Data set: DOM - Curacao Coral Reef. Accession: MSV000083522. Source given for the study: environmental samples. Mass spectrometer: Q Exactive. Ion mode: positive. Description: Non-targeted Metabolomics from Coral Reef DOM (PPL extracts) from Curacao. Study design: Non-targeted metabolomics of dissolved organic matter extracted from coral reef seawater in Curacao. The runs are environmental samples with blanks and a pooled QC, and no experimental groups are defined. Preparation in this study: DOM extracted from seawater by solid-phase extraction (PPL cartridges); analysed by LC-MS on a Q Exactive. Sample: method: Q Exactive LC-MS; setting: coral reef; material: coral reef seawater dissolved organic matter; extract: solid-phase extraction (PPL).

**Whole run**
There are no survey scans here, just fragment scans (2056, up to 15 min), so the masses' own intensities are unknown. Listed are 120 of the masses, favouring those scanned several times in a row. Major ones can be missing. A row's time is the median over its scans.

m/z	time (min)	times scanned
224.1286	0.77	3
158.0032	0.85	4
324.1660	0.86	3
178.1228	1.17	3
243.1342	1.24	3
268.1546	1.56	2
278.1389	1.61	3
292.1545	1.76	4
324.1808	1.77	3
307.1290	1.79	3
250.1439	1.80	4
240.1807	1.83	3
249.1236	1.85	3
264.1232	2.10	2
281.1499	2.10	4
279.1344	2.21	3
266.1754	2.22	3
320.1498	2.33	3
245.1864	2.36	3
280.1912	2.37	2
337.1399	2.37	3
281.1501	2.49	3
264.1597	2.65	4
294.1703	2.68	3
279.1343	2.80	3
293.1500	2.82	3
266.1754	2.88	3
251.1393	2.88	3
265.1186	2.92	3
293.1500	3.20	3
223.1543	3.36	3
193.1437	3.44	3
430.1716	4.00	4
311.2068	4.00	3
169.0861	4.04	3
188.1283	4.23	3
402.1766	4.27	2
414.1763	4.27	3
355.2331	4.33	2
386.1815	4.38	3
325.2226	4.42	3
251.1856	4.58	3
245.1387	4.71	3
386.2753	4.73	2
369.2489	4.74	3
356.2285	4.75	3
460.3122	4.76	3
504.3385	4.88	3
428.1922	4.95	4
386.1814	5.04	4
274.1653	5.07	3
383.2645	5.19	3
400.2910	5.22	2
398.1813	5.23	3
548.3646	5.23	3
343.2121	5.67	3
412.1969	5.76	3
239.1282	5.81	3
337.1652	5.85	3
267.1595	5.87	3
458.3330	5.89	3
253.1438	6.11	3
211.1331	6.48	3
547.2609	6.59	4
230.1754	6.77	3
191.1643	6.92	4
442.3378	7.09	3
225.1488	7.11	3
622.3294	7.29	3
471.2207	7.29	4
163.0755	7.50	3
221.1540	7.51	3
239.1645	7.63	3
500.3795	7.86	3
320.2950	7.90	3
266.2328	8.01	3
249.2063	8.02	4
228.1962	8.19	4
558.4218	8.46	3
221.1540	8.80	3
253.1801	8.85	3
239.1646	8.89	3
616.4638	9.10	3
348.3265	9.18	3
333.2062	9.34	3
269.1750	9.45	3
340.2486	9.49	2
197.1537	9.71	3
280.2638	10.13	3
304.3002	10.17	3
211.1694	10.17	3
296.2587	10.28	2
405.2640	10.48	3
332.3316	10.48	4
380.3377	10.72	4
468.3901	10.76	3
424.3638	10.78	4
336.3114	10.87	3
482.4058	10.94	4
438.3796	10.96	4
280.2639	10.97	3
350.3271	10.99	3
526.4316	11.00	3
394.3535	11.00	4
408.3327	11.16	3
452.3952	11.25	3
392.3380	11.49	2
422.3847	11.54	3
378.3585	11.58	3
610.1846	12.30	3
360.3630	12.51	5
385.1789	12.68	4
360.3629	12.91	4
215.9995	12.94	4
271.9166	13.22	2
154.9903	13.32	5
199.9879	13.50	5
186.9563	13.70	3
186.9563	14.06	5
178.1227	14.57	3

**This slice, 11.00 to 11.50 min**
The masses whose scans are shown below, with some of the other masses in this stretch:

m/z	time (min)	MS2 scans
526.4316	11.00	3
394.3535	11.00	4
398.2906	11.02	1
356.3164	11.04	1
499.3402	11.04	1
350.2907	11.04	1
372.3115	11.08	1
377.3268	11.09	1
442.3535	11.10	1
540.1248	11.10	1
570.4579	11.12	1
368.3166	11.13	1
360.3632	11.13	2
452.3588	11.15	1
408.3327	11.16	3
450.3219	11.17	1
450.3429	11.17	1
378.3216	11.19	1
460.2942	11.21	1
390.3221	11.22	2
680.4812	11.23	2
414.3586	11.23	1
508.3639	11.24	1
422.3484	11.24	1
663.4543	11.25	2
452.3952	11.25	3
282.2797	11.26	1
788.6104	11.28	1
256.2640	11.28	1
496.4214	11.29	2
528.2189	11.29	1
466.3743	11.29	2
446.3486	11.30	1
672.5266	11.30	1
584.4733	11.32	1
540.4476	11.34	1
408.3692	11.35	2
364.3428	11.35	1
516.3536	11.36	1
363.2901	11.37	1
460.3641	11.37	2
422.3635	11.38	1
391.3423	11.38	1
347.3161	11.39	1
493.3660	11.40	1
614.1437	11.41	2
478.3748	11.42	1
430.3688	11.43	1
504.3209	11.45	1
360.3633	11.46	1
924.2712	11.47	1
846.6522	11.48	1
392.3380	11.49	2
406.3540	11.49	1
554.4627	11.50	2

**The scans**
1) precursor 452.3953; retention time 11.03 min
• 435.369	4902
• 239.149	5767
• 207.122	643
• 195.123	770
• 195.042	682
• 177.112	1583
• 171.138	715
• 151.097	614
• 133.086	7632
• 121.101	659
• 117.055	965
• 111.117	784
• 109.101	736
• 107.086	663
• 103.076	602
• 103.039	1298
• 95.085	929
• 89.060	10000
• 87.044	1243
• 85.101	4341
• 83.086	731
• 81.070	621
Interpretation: [M+NH4]+ of C24H50O6; a weak lead is CCCCCCCCCCCCCCOCCOCCOCCOCCOCCO or something close to it. Class: Organooxygen compounds.
Fragment ions:
  435.369: C24H51O6+
  239.149: C10H23O6+
  195.123: C8H19O5+
  171.138: C10H19O2+
  151.097: C6H15O4+
  121.101: C9H13+
  117.055: C5H9O3+
  111.117: C8H15+
  109.101: C8H13+
  107.086: C8H11+
  103.076: C5H11O2+
  103.039: C4H7O3+
  95.085: C7H11+
  87.044: C4H7O2+
  85.101: C6H13+
  83.086: C6H11+
  81.070: C6H9+
Chance of each structure for C24H50O6 [M+NH4]+:
  CCCCCCCCCCCCCCOCCOCCOCCOCCOCCO, p=22%
  something else, p=78%

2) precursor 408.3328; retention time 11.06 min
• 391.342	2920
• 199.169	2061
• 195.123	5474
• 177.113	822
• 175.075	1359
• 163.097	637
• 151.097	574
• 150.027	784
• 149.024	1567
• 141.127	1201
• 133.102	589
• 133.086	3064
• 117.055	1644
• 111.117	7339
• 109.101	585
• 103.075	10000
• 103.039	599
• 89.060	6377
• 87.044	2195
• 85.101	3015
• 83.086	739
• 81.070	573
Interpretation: Ion C21H46NO6+, likely [M+NH4]+ of C21H42O6; structure open.
Fragment ions:
  199.169: C12H23O2+
  195.123: C8H19O5+
  163.097: C7H15O4+
  151.097: C6H15O4+
  141.127: C9H17O+
  133.102: C10H13+
  117.055: C5H9O3+
  111.117: C8H15+
  109.101: C8H13+
  103.075: C5H11O2+
  103.039: C4H7O3+
  87.044: C4H7O2+
  85.101: C6H13+
  83.086: C6H11+
  81.070: C6H9+

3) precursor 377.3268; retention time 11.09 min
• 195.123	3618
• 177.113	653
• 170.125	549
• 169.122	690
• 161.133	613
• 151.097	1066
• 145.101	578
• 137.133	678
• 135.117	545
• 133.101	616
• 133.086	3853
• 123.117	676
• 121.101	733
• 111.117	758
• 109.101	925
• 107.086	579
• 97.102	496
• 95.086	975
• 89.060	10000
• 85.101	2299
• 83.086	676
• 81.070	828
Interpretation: [M+H]+ of C21H44O5; a weak lead is 2-[2-[2-(2-tridecoxyethoxy)ethoxy]ethoxy]ethanol, CCCCCCCCCCCCCOCCOCCOCCOCCO or something close to it. Class: Organooxygen compounds.
Fragment ions:
  195.123: C8H19O5+
  169.122: C10H17O2+
  161.133: C12H17+
  151.097: C6H15O4+
  145.101: C11H13+
  137.133: C10H17+
  135.117: C10H15+
  133.101: C10H13+
  123.117: C9H15+
  121.101: C9H13+
  111.117: C8H15+
  109.101: C8H13+
  107.086: C8H11+
  97.102: C7H13+
  95.086: C7H11+
  85.101: C6H13+
  83.086: C6H11+
  81.070: C6H9+

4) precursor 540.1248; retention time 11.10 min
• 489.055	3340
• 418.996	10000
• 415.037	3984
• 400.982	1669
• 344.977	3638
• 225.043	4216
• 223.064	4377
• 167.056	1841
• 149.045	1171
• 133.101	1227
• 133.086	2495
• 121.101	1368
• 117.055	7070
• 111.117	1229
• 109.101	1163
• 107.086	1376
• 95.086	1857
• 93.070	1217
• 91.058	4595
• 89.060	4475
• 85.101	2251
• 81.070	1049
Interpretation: By mass alone: 167.056 C6H7N4O2+, 133.101 C10H13+, 133.086 C6H13O3+, 121.101 C9H13+, 117.055 C5H9O3+, 111.117 C8H15+, 109.101 C8H13+, 107.086 C8H11+, 95.086 C7H11+, 93.070 C7H9+, 89.060 C4H9O2+, 85.101 C6H13+, 81.070 C6H9+.

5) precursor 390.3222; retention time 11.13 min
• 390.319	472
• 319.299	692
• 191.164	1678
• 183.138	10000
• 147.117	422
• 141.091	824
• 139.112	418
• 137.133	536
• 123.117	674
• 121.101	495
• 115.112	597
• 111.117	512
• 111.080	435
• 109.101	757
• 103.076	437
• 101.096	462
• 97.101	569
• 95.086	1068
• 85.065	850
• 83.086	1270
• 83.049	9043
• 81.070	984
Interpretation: Best ion formula, uncertain: C21H44NO5+. Another ion of the same compound would help confirm this.
Fragment ions:
  390.319: C21H44NO5+ (precursor)
  191.164: C10H23O3+
  183.138: C11H19O2+
  147.117: C11H15+
  141.091: C8H13O2+
  139.112: C9H15O+
  137.133: C10H17+
  123.117: C9H15+
  121.101: C9H13+
  115.112: C7H15O+
  111.117: C8H15+
  111.080: C7H11O+
  109.101: C8H13+
  103.076: C5H11O2+
  101.096: C6H13O+
  97.101: C7H13+
  95.086: C7H11+
  85.065: C5H9O+
  83.086: C6H11+
  83.049: C5H7O+
  81.070: C6H9+

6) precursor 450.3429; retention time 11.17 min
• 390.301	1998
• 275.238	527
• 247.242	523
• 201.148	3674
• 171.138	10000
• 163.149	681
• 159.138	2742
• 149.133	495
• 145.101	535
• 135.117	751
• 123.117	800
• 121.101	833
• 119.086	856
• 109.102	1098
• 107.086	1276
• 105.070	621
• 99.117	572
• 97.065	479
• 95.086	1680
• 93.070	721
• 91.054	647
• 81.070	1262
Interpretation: Best ion formula, uncertain: C23H48NO7+. Another ion of the same compound would help confirm this.
Fragment ions:
  247.242: C18H31+
  201.148: C11H21O3+
  171.138: C10H19O2+
  163.149: C12H19+
  159.138: C9H19O2+
  149.133: C11H17+
  145.101: C11H13+
  135.117: C10H15+
  123.117: C9H15+
  121.101: C9H13+
  119.086: C9H11+
  109.102: C8H13+
  107.086: C8H11+
  105.070: C8H9+
  99.117: C7H15+
  97.065: C6H9O+
  95.086: C7H11+
  93.070: C7H9+
  91.054: C7H7+
  81.070: C6H9+

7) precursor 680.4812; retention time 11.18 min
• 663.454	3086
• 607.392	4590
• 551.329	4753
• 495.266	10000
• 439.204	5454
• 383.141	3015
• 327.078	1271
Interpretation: [M+NH4]+ of C42H63O4P, probably Tris(2,4-di-tert-butylphenyl)phosphate, CC(C)(C)c1ccc(OP(=O)(Oc2ccc(C(C)(C)C)cc2C(C)(C)C)Oc2ccc(C(C)(C)C)cc2C(C)(C)C)c(C(C)(C)C)c1. Class: Organic phosphoric acids and derivatives.
Fragment ions:
  663.454: C42H64O4P+
  607.392: C38H56O4P+
  551.329: C34H48O4P+
  495.266: C30H40O4P+
  439.204: C26H32O4P+
  383.141: C22H24O4P+
  327.078: C18H16O4P+
Chance of each structure for C42H63O4P [M+NH4]+:
  Tris(2,4-di-tert-butylphenyl)phosphate, CC(C)(C)c1ccc(OP(=O)(Oc2ccc(C(C)(C)C)cc2C(C)(C)C)Oc2ccc(C(C)(C)C)cc2C(C)(C)C)c(C(C)(C)C)c1, p=84%
  something else, p=16%

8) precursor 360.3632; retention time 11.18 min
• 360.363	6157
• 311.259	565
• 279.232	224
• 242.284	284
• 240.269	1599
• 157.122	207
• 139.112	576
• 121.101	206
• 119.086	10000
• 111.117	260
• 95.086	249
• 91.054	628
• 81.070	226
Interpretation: [M]+ of C25H46N; a weak lead is (4-ethylphenyl)methyl-dimethyl-tetradecylazanium, CCCCCCCCCCCCCC[N+](C)(C)Cc1ccc(CC)cc1 or something close to it. Class: Benzene and substituted derivatives.
Fragment ions:
  360.363: C25H46N+ (precursor)
  240.269: C16H34N+
  119.086: C9H11+
  91.054: C7H7+

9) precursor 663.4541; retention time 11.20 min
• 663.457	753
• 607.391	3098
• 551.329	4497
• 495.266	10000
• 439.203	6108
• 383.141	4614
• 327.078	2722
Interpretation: Comes out with scan 7, and together they fit one molecule, C42H63O4P, as [M+NH4]+ there and [M+H]+ here. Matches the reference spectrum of Tris(2,4-di-tert-butylphenyl)phosphate. Formula C42H63O4P, ion [M+H]+, structure CC(C)(C)c1ccc(OP(=O)(Oc2ccc(C(C)(C)C)cc2C(C)(C)C)Oc2ccc(C(C)(C)C)cc2C(C)(C)C)c(C(C)(C)C)c1. Stereochemistry is not determined. Belongs to Organic acids and derivatives > Organic phosphoric acids and derivatives.
Fragment ions:
  663.457: C42H64O4P+ (precursor)
  607.391: C38H56O4P+
  551.329: C34H48O4P+
  495.266: C30H40O4P+
  439.203: C26H32O4P+
  383.141: C22H24O4P+

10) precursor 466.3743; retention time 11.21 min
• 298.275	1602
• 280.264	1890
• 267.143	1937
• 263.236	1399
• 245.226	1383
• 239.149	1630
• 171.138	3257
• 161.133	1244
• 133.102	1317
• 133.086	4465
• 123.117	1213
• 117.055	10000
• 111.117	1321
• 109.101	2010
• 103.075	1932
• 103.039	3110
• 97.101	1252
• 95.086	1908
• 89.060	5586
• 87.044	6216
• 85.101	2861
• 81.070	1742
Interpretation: [M+NH4]+ of C24H48O7; a weak lead is CCCCCCCCCCCCCOCCOCCOCCOCCOCC(=O)OC or something close to it.
Fragment ions:
  267.143: C11H23O7+
  245.226: C18H29+
  239.149: C10H23O6+
  171.138: C10H19O2+
  161.133: C12H17+
  133.102: C10H13+
  123.117: C9H15+
  117.055: C5H9O3+
  111.117: C8H15+
  109.101: C8H13+
  103.075: C5H11O2+
  103.039: C4H7O3+
  97.101: C7H13+
  95.086: C7H11+
  87.044: C4H7O2+
  85.101: C6H13+
  81.070: C6H9+
Chance of each structure for C24H48O7 [M+NH4]+:
  CCCCCCCCCCCCCOCCOCCOCCOCCOCC(=O)OC, p=29%
  something else, p=71%

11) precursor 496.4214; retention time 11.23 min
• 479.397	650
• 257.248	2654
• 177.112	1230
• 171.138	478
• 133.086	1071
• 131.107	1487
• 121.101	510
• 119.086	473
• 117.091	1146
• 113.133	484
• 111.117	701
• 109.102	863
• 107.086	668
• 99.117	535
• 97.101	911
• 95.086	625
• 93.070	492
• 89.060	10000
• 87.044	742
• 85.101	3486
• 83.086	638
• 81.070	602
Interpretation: [M+NH4]+ of C26H54O7; a weak lead is 3,6,9,12,15,18-Hexaoxadotriacontan-1-ol, CCCCCCCCCCCCCCOCCOCCOCCOCCOCCOCCO or something close to it. Class: Organooxygen compounds.
Fragment ions:
  257.248: C16H33O2+
  171.138: C10H19O2+
  131.107: C7H15O2+
  121.101: C9H13+
  119.086: C9H11+
  117.091: C6H13O2+
  113.133: C8H17+
  111.117: C8H15+
  109.102: C8H13+
  107.086: C8H11+
  99.117: C7H15+
  97.101: C7H13+
  95.086: C7H11+
  93.070: C7H9+
  87.044: C4H7O2+
  85.101: C6H13+
  83.086: C6H11+
  81.070: C6H9+
Chance of each structure for C26H54O7 [M+NH4]+:
  3,6,9,12,15,18-Hexaoxadotriacontan-1-ol, CCCCCCCCCCCCCCOCCOCCOCCOCCOCCOCCO, p=29%
  CCCCCCCCCCCCOCCOCCOCCOCCOCC(C)OCC(C)O (in silico), p=4%
  something else, p=67%

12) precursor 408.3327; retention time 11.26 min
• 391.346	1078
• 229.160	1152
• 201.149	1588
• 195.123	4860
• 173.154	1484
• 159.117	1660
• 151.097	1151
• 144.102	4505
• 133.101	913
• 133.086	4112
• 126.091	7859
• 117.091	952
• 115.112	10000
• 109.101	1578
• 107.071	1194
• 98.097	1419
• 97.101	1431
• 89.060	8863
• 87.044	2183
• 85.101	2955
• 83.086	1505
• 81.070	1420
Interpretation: Best ion formula, uncertain: C21H46NO6+. This scan alone may not settle the call.
Fragment ions:
  201.149: C11H21O3+
  195.123: C8H19O5+
  173.154: C10H21O2+
  159.117: C12H15+
  151.097: C6H15O4+
  144.102: C7H14NO2+
  133.101: C10H13+
  126.091: C7H12NO+
  117.091: C6H13O2+
  115.112: C7H15O+
  109.101: C8H13+
  107.071: C4H11O3+
  98.097: C6H12N+
  97.101: C7H13+
  87.044: C4H7O2+
  85.101: C6H13+
  83.086: C6H11+
  81.070: C6H9+

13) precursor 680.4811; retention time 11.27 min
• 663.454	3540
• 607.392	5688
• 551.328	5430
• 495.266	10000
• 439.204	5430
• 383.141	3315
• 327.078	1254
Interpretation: [M+NH4]+ of C42H63O4P, probably Tris(2,4-di-tert-butylphenyl)phosphate, CC(C)(C)c1ccc(OP(=O)(Oc2ccc(C(C)(C)C)cc2C(C)(C)C)Oc2ccc(C(C)(C)C)cc2C(C)(C)C)c(C(C)(C)C)c1. Class: Organic phosphoric acids and derivatives.
Fragment ions:
  663.454: C42H64O4P+
  607.392: C38H56O4P+
  551.328: C34H48O4P+
  495.266: C30H40O4P+
  439.204: C26H32O4P+
  383.141: C22H24O4P+
  327.078: C18H16O4P+
Chance of each structure for C42H63O4P [M+NH4]+:
  Tris(2,4-di-tert-butylphenyl)phosphate, CC(C)(C)c1ccc(OP(=O)(Oc2ccc(C(C)(C)C)cc2C(C)(C)C)Oc2ccc(C(C)(C)C)cc2C(C)(C)C)c(C(C)(C)C)c1, p=83%
  something else, p=17%

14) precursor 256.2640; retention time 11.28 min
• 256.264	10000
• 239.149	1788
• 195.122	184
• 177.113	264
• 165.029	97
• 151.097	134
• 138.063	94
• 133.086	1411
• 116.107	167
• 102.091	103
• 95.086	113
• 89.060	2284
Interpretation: Ion formula C16H34NO+; adduct and structure open. This scan alone may not settle the call.

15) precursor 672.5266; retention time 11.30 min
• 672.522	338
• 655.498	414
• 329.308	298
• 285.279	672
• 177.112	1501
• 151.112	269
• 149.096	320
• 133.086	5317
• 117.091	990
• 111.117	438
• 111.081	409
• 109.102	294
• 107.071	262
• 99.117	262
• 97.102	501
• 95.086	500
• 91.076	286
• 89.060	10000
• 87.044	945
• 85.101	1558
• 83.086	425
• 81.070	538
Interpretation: [M+NH4]+ of C34H70O11; a weak lead is CCCCCCCCCCCCCCOCCOCCOCCOCCOCCOCCOCCOCCOCCOCCO or something close to it. Class: Organooxygen compounds.
Fragment ions:
  672.522: C34H74NO11+ (precursor)
  655.498: C34H71O11+
  285.279: C18H37O2+
  177.112: C8H17O4+
  133.086: C6H13O3+
  117.091: C6H13O2+
  111.117: C8H15+
  111.081: C7H11O+
  97.102: C7H13+
  95.086: C7H11+
  89.060: C4H9O2+
  87.044: C4H7O2+
  85.101: C6H13+
  83.086: C6H11+
  81.070: C6H9+

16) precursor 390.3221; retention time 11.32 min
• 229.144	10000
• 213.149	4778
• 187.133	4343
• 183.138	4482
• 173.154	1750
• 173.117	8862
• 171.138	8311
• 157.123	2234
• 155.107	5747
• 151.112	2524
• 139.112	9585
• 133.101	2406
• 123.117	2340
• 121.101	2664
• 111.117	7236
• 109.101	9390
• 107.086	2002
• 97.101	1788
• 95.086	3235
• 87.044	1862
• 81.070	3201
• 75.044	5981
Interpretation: Best ion formula, uncertain: C21H44NO5+.
Fragment ions:
  213.149: C12H21O3+
  187.133: C10H19O3+
  183.138: C11H19O2+
  173.154: C10H21O2+
  173.117: C9H17O3+
  171.138: C10H19O2+
  157.123: C9H17O2+
  155.107: C9H15O2+
  151.112: C10H15O+
  139.112: C9H15O+
  133.101: C10H13+
  123.117: C9H15+
  121.101: C9H13+
  111.117: C8H15+
  109.101: C8H13+
  107.086: C8H11+
  97.101: C7H13+
  95.086: C7H11+
  87.044: C4H7O2+
  81.070: C6H9+
  75.044: C3H7O2+

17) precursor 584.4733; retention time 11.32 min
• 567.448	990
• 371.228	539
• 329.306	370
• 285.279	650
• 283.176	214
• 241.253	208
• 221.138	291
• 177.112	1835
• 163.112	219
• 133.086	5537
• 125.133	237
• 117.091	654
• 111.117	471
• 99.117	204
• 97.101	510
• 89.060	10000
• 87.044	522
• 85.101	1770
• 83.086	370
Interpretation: [M+NH4]+ of C30H62O9; a weak lead is CCCCCCCCCCCCCCOCCOCCOCCOCCOCCOCCOCCOCCO or something close to it. Class: Organooxygen compounds.
Fragment ions:
  567.448: C30H63O9+
  371.228: C16H35O9+
  285.279: C18H37O2+
  177.112: C8H17O4+
  133.086: C6H13O3+
  117.091: C6H13O2+
  111.117: C8H15+
  97.101: C7H13+
  89.060: C4H9O2+
  87.044: C4H7O2+
  85.101: C6H13+

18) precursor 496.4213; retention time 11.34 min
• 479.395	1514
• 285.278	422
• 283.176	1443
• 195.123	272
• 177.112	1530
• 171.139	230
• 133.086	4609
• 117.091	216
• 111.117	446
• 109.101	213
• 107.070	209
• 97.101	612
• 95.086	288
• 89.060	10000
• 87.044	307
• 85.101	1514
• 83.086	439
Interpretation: [M+NH4]+ of C26H54O7; a weak lead is 3,6,9,12,15,18-Hexaoxadotriacontan-1-ol, CCCCCCCCCCCCCCOCCOCCOCCOCCOCCOCCO or something close to it. Class: Organooxygen compounds.
Fragment ions:
  479.395: C26H55O7+
  283.176: C12H27O7+
  111.117: C8H15+
  97.101: C7H13+
  85.101: C6H13+
  83.086: C6H11+

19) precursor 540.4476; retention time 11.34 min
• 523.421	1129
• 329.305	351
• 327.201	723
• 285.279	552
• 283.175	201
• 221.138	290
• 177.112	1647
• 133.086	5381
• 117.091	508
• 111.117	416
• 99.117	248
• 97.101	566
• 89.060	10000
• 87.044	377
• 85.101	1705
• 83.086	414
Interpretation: [M+NH4]+ of C28H58O8; a weak lead is CCCCCCCCCCCCCCOCCOCCOCCOCCOCCOCCOCCO or something close to it. Class: Organooxygen compounds.
Fragment ions:
  523.421: C28H59O8+
  327.201: C14H31O8+
  285.279: C18H37O2+
  117.091: C6H13O2+
  111.117: C8H15+
  97.101: C7H13+
  85.101: C6H13+
  83.086: C6H11+

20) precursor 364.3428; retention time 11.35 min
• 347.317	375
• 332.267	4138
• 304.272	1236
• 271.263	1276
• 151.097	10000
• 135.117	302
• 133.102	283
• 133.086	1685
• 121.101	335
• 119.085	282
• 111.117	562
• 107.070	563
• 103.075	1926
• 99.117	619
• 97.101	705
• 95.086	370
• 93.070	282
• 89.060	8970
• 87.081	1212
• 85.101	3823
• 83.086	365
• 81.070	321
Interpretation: Ion C20H46NO4+, likely [M+NH4]+ of C20H42O4; structure open. Class: Organooxygen compounds.
Fragment ions:
  271.263: C17H35O2+
  151.097: C6H15O4+
  111.117: C8H15+
  107.070: C4H11O3+
  103.075: C5H11O2+
  99.117: C7H15+
  97.101: C7H13+
  87.081: C5H11O+
  85.101: C6H13+
Chance of each structure for C20H42O4 [M+NH4]+:
  2-[2-(2-tetradecoxyethoxy)ethoxy]ethanol, CCCCCCCCCCCCCCOCCOCCOCCO, p=46%
  2-[2-(2-tetradecan-2-yloxyethoxy)ethoxy]ethanol, CCCCCCCCCCCCC(C)OCCOCCOCCO, p=9%
  something else, p=45%

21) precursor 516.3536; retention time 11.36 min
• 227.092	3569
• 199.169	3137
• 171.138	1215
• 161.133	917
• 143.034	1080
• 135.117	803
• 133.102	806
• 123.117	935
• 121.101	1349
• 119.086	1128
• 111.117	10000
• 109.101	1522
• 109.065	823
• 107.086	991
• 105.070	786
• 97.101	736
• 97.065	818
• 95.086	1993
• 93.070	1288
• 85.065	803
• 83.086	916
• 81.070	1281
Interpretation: Ion C27H50NO8+, likely [M+NH4]+ of C27H46O8; structure open.
Fragment ions:
  227.092: C11H15O5+
  199.169: C12H23O2+
  171.138: C10H19O2+
  161.133: C12H17+
  143.034: C6H7O4+
  135.117: C10H15+
  133.102: C10H13+
  123.117: C9H15+
  121.101: C9H13+
  119.086: C9H11+
  111.117: C8H15+
  109.101: C8H13+
  109.065: C7H9O+
  107.086: C8H11+
  105.070: C8H9+
  97.101: C7H13+
  97.065: C6H9O+
  95.086: C7H11+
  93.070: C7H9+
  85.065: C5H9O+
  83.086: C6H11+
  81.070: C6H9+

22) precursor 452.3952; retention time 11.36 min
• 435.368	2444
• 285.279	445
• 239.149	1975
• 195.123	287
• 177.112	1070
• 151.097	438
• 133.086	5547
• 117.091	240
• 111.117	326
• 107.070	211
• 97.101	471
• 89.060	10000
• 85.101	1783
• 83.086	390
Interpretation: [M+NH4]+ of C24H50O6; a weak lead is CCCCCCCCCCCCCCOCCOCCOCCOCCOCCO or something close to it. Class: Organooxygen compounds.
Fragment ions:
  435.368: C24H51O6+
  239.149: C10H23O6+
  151.097: C6H15O4+
  97.101: C7H13+
  85.101: C6H13+

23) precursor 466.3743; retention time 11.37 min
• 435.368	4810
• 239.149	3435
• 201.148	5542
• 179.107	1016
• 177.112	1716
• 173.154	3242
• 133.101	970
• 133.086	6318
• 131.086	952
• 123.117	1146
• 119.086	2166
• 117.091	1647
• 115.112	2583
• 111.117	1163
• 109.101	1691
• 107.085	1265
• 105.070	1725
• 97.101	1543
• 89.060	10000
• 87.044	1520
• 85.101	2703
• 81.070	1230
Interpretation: Ion C24H52NO7+, likely [M+NH4]+ of C24H48O7; structure open.
Fragment ions:
  239.149: C10H23O6+
  201.148: C11H21O3+
  179.107: C11H15O2+
  173.154: C10H21O2+
  133.101: C10H13+
  131.086: C10H11+
  123.117: C9H15+
  119.086: C9H11+
  117.091: C6H13O2+
  115.112: C7H15O+
  111.117: C8H15+
  109.101: C8H13+
  107.085: C8H11+
  105.070: C8H9+
  97.101: C7H13+
  87.044: C4H7O2+
  85.101: C6H13+
  81.070: C6H9+

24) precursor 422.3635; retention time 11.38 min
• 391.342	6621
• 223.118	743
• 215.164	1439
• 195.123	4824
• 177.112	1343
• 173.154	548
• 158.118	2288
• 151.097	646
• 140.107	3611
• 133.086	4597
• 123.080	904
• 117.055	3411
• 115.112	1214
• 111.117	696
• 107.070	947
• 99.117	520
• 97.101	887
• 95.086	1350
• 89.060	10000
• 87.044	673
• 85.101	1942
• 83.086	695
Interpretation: Ion C26H48NO3+, likely [M+H]+ of C26H47NO3; structure open.
Fragment ions:
  215.164: C12H23O3+
  173.154: C10H21O2+
  158.118: C8H16NO2+
  140.107: C8H14NO+
  123.080: C8H11O+
  117.055: C5H9O3+
  115.112: C7H15O+
  111.117: C8H15+
  107.070: C4H11O3+
  99.117: C7H15+
  97.101: C7H13+
  95.086: C7H11+
  87.044: C4H7O2+
  85.101: C6H13+
  83.086: C6H11+

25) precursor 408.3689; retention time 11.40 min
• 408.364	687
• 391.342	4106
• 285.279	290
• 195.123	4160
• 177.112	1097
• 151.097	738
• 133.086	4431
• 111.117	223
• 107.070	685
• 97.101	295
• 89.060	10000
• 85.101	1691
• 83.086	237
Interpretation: [M+NH4]+ of C22H46O5; a weak lead is 2-[2-[2-(2-tetradecoxyethoxy)ethoxy]ethoxy]ethanol, CCCCCCCCCCCCCCOCCOCCOCCOCCO or something close to it. Class: Organooxygen compounds.
Fragment ions:
  408.364: C22H50NO5+ (precursor)
  391.342: C22H47O5+
  195.123: C8H19O5+
  151.097: C6H15O4+
  107.070: C4H11O3+
  85.101: C6H13+

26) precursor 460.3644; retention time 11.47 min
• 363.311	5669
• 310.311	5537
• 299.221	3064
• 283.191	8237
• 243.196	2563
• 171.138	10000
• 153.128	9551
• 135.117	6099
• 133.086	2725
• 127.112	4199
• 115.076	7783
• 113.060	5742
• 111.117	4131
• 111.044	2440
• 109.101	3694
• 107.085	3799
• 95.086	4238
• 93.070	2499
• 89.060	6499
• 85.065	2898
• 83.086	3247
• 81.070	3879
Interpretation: Best ion formula, uncertain: C25H50NO6+.
Fragment ions:
  363.311: C20H43O5+
  310.311: C20H40NO+
  243.196: C14H27O3+
  171.138: C10H19O2+
  153.128: C10H17O+
  135.117: C10H15+
  127.112: C8H15O+
  115.076: C6H11O2+
  113.060: C6H9O2+
  111.117: C8H15+
  111.044: C6H7O2+
  109.101: C8H13+
  107.085: C8H11+
  95.086: C7H11+
  93.070: C7H9+
  85.065: C5H9O+
  83.086: C6H11+
  81.070: C6H9+

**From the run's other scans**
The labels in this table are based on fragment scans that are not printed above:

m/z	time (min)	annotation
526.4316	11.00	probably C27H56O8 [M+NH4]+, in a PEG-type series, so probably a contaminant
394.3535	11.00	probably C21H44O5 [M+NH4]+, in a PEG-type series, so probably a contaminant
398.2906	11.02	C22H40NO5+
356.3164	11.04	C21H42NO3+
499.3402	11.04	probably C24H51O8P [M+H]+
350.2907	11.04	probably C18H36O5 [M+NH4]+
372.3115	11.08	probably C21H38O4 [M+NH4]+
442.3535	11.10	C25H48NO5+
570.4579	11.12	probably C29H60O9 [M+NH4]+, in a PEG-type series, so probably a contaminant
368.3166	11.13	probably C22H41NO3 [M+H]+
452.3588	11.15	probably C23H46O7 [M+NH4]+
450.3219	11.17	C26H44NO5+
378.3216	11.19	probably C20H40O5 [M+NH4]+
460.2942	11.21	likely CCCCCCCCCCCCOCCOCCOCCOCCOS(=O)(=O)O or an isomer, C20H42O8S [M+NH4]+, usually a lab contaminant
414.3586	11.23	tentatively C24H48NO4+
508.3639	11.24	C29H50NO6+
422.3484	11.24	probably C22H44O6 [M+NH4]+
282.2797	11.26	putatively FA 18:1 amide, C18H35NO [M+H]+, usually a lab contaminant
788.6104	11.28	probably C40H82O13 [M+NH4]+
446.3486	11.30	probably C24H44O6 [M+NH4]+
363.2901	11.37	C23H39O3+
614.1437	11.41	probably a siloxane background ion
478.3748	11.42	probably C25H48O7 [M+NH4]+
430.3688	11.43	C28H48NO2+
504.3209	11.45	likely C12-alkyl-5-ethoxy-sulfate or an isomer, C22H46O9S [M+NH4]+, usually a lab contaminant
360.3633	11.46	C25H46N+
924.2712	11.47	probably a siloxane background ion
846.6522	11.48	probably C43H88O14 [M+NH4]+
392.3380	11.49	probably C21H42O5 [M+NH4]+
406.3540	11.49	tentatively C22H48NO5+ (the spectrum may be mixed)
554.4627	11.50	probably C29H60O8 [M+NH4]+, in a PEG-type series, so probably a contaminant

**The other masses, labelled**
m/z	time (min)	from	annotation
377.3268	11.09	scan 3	tentatively 2-[2-[2-(2-tridecoxyethoxy)ethoxy]ethoxy]ethanol or an isomer, C21H44O5 [M+H]+, usually a lab contaminant
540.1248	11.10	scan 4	unlabelled
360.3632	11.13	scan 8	tentatively (4-ethylphenyl)methyl-dimethyl-tetradecylazanium or an isomer, C25H46N [M]+, usually a lab contaminant
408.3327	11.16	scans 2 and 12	probably C21H42O6 [M+NH4]+
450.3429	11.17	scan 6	tentatively C23H48NO7+
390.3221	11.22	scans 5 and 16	tentatively C21H44NO5+
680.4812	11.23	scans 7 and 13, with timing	probably [M+NH4]+ of the molecule that gives 663.4543 (putatively Tris(2,4-di-tert-butylphenyl)phosphate), usually a lab contaminant
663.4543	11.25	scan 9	putatively Tris(2,4-di-tert-butylphenyl)phosphate, C42H63O4P [M+H]+, usually a lab contaminant
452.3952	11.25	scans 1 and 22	tentatively CCCCCCCCCCCCCCOCCOCCOCCOCCOCCO or an isomer, C24H50O6 [M+NH4]+, usually a lab contaminant
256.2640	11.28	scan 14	probably C16H34NO+
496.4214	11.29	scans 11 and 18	tentatively 3,6,9,12,15,18-Hexaoxadotriacontan-1-ol or an isomer, C26H54O7 [M+NH4]+, usually a lab contaminant
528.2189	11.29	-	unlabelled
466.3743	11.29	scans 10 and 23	tentatively CCCCCCCCCCCCCOCCOCCOCCOCCOCC(=O)OC or an isomer, C24H48O7 [M+NH4]+, usually a lab contaminant
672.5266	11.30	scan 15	tentatively CCCCCCCCCCCCCCOCCOCCOCCOCCOCCOCCOCCOCCOCCOCCO or an isomer, C34H70O11 [M+NH4]+, usually a lab contaminant
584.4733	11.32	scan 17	tentatively CCCCCCCCCCCCCCOCCOCCOCCOCCOCCOCCOCCOCCO or an isomer, C30H62O9 [M+NH4]+, usually a lab contaminant
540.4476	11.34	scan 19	tentatively CCCCCCCCCCCCCCOCCOCCOCCOCCOCCOCCOCCO or an isomer, C28H58O8 [M+NH4]+, usually a lab contaminant
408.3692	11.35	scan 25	tentatively 2-[2-[2-(2-tetradecoxyethoxy)ethoxy]ethoxy]ethanol or an isomer, C22H46O5 [M+NH4]+, usually a lab contaminant
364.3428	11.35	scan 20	probably C20H42O4 [M+NH4]+, in a PEG-type series, so probably a contaminant
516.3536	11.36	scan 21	probably C27H46O8 [M+NH4]+
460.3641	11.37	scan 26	tentatively C25H50NO6+
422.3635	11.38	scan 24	probably C26H47NO3 [M+H]+
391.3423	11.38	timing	probably [M+H]+ of the molecule that gives 408.3692 (C22H46O5), usually a lab contaminant
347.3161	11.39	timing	probably [M+H]+ of the molecule that gives 364.3428 (C20H42O4), in a PEG-type series, so probably a contaminant
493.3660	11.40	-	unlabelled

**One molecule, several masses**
- At 11.25 min, 2 masses probably come from one molecule, putatively Tris(2,4-di-tert-butylphenyl)phosphate (C42H63O4P), usually a lab contaminant: 663.4543 [M+H]+ and 680.4812 [M+NH4]+.
- At 11.35 min, 2 masses probably come from one molecule, tentatively 2-[2-[2-(2-tetradecoxyethoxy)ethoxy]ethoxy]ethanol or an isomer (C22H46O5), usually a lab contaminant: 408.3692 [M+NH4]+ and 391.3423 [M+H]+.
- At 11.35 min, 2 masses probably come from one molecule, C20H42O4, in a PEG-type series, so probably a contaminant: 364.3428 [M+NH4]+ and 347.3161 [M+H]+.